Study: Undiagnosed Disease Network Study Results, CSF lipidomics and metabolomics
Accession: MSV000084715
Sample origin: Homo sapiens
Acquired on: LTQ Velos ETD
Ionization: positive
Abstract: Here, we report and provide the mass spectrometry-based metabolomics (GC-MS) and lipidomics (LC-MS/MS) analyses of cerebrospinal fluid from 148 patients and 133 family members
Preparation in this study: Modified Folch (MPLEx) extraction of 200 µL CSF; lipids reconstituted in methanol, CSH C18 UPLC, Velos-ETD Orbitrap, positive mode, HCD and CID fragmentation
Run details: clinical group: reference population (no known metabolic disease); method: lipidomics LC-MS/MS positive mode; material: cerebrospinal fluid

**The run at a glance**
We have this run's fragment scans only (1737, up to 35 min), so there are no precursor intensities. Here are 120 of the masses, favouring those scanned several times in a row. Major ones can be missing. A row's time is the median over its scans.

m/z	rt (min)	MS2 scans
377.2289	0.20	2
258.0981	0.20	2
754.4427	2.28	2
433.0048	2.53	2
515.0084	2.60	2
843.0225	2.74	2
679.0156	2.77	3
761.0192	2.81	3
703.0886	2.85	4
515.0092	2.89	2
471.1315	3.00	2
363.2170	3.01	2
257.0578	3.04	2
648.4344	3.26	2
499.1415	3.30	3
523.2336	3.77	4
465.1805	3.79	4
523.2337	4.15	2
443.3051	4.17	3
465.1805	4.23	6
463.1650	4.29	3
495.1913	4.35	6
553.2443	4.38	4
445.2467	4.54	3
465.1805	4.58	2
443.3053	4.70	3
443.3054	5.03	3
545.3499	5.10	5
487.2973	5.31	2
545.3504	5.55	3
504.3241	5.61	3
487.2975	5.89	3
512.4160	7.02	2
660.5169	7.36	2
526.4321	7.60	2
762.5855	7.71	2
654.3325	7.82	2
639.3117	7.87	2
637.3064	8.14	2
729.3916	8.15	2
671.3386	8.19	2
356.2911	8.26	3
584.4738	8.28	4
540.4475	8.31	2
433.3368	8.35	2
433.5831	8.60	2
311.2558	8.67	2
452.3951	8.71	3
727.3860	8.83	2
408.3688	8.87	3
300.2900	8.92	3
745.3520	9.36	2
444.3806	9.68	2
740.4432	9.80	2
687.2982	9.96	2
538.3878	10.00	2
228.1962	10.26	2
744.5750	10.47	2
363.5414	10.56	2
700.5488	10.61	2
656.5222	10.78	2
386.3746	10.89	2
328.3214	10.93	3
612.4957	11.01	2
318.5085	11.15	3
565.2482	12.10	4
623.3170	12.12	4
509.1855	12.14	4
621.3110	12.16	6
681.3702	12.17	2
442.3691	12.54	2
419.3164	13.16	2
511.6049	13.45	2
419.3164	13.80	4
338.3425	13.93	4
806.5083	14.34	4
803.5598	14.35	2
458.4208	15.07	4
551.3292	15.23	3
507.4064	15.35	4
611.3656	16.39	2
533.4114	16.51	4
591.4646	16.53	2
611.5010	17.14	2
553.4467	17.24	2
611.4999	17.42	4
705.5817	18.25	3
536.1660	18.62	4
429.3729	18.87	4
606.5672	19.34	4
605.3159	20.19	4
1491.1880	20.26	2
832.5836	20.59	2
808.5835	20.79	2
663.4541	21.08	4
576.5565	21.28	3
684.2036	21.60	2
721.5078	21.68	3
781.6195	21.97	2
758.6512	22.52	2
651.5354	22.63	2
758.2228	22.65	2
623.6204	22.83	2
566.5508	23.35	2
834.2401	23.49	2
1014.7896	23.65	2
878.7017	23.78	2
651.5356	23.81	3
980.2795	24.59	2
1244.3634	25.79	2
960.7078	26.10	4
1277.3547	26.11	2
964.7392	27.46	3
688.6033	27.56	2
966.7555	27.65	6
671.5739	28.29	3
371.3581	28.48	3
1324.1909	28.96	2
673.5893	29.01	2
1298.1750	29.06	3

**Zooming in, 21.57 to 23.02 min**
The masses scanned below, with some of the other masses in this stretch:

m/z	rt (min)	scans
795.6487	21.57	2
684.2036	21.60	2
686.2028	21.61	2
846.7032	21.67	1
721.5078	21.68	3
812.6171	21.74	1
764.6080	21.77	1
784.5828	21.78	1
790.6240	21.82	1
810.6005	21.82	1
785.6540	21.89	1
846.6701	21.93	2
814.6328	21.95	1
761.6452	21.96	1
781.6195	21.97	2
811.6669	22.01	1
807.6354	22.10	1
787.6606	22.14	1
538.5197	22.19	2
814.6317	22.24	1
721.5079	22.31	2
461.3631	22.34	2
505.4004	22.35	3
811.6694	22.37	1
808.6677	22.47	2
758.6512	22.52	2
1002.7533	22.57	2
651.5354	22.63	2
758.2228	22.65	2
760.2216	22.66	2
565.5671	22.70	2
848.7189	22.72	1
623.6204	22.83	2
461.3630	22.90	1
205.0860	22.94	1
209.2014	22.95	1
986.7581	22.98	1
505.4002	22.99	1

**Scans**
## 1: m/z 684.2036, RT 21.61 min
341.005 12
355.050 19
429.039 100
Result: Reads as siloxane background ion. This scan alone may not settle the call.

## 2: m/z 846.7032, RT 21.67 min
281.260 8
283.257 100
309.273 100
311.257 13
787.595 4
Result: Ion formula probably C48H96NO10+. Some main peaks are unassigned, so the spectrum may be mixed.

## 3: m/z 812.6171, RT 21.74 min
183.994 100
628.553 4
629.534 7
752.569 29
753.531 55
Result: Ion formula probably C46H87NO8P+.

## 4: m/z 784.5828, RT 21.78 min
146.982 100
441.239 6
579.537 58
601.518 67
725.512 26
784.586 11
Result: Ion formula probably C42H84NNaO8P+. Likely class: Glycerophospholipids.
Fragment ions: 146.982 C2H5NaO4P+; 441.239 C21H39NaO6P+; 579.537 C37H71O4+; 725.512 C39H75NaO8P+; 784.586 precursor

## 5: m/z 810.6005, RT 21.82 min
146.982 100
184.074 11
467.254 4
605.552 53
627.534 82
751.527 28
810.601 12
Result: Ion formula C44H86NNaO8P+; adduct and structure open. This scan alone may not settle the call.
Fragment ions: 146.982 C2H5NaO4P+; 467.254 C23H41NaO6P+; 605.552 C39H73O4+; 751.527 C41H77NaO8P+; 810.601 precursor

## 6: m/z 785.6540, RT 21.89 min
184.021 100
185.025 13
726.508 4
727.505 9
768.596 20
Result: Ion formula probably C45H90N2O6P+. Some main peaks are unassigned, so the spectrum may be mixed.

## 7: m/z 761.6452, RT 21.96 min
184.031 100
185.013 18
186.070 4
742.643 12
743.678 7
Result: Tentatively the lipid PE-Cer 41:1;O2 (C43H87N2O6P, [M+H]+). What was isolated is the M+2 isotope of that ion.

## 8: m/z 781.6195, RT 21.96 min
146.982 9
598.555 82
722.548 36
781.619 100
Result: C43H87N2NaO6P+; most likely C43H87N2O6P as [M+Na]+. No structure assigned. Likely class: Sphingolipids.
Fragment ions: 146.982 C2H5NaO4P+; 722.548 C40H78NNaO6P+; 781.619 precursor

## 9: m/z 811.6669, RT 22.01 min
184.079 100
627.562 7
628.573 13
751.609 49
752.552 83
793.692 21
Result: Ion formula C47H92N2O6P+; adduct and structure open. This scan alone may not settle the call. Some main peaks are unassigned, so the spectrum may be mixed.

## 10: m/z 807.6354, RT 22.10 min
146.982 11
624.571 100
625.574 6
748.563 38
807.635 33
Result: Tentatively the lipid SM 40:2;O2 (C45H89N2O6P, [M+Na]+).
Fragment ions: 146.982 C2H5NaO4P+; 748.563 C42H80NNaO6P+; 807.635 precursor

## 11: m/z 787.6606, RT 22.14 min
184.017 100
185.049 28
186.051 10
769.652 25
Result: Ion formula probably C45H90N2O6P+. What was isolated is the M+2 isotope of that ion.

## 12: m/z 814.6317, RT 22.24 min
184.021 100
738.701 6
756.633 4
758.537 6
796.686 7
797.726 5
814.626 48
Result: Ion formula probably C46H89NO8P+. This scan alone may not settle the call.

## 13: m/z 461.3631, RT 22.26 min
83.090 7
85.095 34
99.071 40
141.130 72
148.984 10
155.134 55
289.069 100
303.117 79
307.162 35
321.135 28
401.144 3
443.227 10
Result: Ion formula probably C29H49O4+. This scan alone may not settle the call. Some main peaks are unassigned, so the spectrum may be mixed.

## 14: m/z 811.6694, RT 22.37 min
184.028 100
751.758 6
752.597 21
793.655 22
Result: Tentatively the lipid SM 42:3;O2 (C47H91N2O6P, [M+H]+).
Fragment ions: 184.028 C8H9O3P+•; 752.597 C44H83NO6P+

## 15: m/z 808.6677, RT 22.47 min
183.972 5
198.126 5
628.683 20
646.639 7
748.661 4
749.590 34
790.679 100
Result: Ion formula probably C48H90NO8+. This scan alone may not settle the call. Some main peaks are unassigned, so the spectrum may be mixed.

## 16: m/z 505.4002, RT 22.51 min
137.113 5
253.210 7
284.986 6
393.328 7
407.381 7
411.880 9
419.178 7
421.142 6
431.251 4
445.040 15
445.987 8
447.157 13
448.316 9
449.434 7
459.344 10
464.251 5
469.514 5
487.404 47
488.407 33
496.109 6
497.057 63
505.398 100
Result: Ion formula probably C30H53N2O4+. This scan alone may not settle the call.

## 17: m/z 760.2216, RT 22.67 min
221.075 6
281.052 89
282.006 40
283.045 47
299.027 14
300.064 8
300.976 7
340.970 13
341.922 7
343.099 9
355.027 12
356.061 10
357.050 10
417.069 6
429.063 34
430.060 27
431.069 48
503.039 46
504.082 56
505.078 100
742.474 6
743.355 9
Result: Reads as siloxane background ion. This scan alone may not settle the call.

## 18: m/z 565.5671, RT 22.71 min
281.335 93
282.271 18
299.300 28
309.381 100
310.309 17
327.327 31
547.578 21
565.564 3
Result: Ion formula C36H73N2O2+; adduct and structure open. This scan alone may not settle the call. Some main peaks are unassigned, so the spectrum may be mixed.

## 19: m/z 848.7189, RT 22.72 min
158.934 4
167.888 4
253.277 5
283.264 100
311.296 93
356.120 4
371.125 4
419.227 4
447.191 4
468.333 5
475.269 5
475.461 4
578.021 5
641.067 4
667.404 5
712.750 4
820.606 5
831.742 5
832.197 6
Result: Likely CCCCCCCCCCCCCCCCCC(=O)OCCOCCOCCOCCOCCOCCOCCOC(=O)CCCCCCCCCCCCCCC or a close isomer (C48H94O10, [M+NH4]+). Likely class: Glycerolipids. This scan alone may not settle the call.
Fragment ions: 283.264 C18H35O2+; 311.296 C20H39O2+; 419.227 C20H35O9+

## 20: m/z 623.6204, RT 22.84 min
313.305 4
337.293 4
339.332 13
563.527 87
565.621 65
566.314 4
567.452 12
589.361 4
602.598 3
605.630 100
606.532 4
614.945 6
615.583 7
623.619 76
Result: Reads as inorganic or metal-containing ion. This scan alone may not settle the call.

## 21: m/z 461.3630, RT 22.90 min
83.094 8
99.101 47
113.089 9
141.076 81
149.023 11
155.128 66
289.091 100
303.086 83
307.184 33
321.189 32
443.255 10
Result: Ion formula C29H49O4+; adduct and structure open. This scan alone may not settle the call. Some main peaks are unassigned, so the spectrum may be mixed.

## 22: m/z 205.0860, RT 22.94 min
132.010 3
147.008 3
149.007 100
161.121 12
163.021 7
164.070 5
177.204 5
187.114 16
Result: Ion formula probably C12H13O3+. Some main peaks are unassigned, so the spectrum may be mixed.

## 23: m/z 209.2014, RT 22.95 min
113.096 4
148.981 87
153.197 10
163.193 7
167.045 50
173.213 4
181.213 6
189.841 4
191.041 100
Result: Ion formula C13H25N2+; adduct and structure open. This scan alone may not settle the call. Some main peaks are unassigned, so the spectrum may be mixed.

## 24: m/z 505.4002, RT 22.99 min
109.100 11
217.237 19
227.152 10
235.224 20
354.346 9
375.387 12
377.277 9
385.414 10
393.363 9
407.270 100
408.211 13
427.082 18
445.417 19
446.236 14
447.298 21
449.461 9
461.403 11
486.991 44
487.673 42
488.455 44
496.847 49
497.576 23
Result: Ion formula probably C30H53N2O4+. This scan alone may not settle the call.

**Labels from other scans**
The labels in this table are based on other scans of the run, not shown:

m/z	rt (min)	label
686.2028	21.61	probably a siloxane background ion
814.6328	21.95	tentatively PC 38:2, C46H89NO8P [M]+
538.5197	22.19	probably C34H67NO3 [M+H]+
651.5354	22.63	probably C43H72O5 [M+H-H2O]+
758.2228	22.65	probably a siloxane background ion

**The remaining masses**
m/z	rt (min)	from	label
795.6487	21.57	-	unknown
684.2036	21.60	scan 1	probably a siloxane background ion
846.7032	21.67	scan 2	tentatively C48H96NO10+ (the spectrum may be mixed)
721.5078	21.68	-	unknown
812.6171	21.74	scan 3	tentatively C46H87NO8P+
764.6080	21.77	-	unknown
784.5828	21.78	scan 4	tentatively C42H84NNaO8P+
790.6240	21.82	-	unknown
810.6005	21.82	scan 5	probably C44H86NNaO8P+
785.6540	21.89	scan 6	tentatively C45H90N2O6P+ (the spectrum may be mixed)
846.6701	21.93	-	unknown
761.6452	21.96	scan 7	perhaps an isotope peak of C43H88N2O6P+
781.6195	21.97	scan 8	probably C43H87N2O6P [M+Na]+
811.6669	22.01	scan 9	probably C47H92N2O6P+ (the spectrum may be mixed)
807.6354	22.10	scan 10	tentatively SM 40:2;O2, C45H89N2O6P [M+Na]+
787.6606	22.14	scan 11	perhaps an isotope peak of C45H90N2O6P+
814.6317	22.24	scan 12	tentatively C46H89NO8P+
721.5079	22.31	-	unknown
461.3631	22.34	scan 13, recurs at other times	tentatively C29H49O4+ (the spectrum may be mixed) (perhaps background, or a peak's tail)
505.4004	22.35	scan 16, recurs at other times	tentatively C30H53N2O4+ (perhaps background, or a peak's tail)
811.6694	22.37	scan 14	tentatively SM 42:3;O2, C47H91N2O6P [M+H]+
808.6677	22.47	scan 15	tentatively C48H90NO8+ (the spectrum may be mixed)
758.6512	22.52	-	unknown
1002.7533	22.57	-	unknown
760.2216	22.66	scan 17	probably a siloxane background ion
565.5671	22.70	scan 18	probably C36H73N2O2+ (the spectrum may be mixed)
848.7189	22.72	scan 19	likely CCCCCCCCCCCCCCCCCC(=O)OCCOCCOCCOCCOCCOCCOCCOC(=O)CCCCCCCCCCCCCCC or an isomer, C48H94O10 [M+NH4]+, usually a lab contaminant
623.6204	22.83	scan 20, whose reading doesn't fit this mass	unknown
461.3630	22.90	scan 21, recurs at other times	probably C29H49O4+ (the spectrum may be mixed) (perhaps background, or a peak's tail)
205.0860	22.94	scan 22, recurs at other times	tentatively C12H13O3+ (the spectrum may be mixed) (perhaps background, or a peak's tail)
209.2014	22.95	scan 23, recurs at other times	probably C13H25N2+ (the spectrum may be mixed) (perhaps background, or a peak's tail)
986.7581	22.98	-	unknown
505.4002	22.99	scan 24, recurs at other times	tentatively C30H53N2O4+ (perhaps background, or a peak's tail)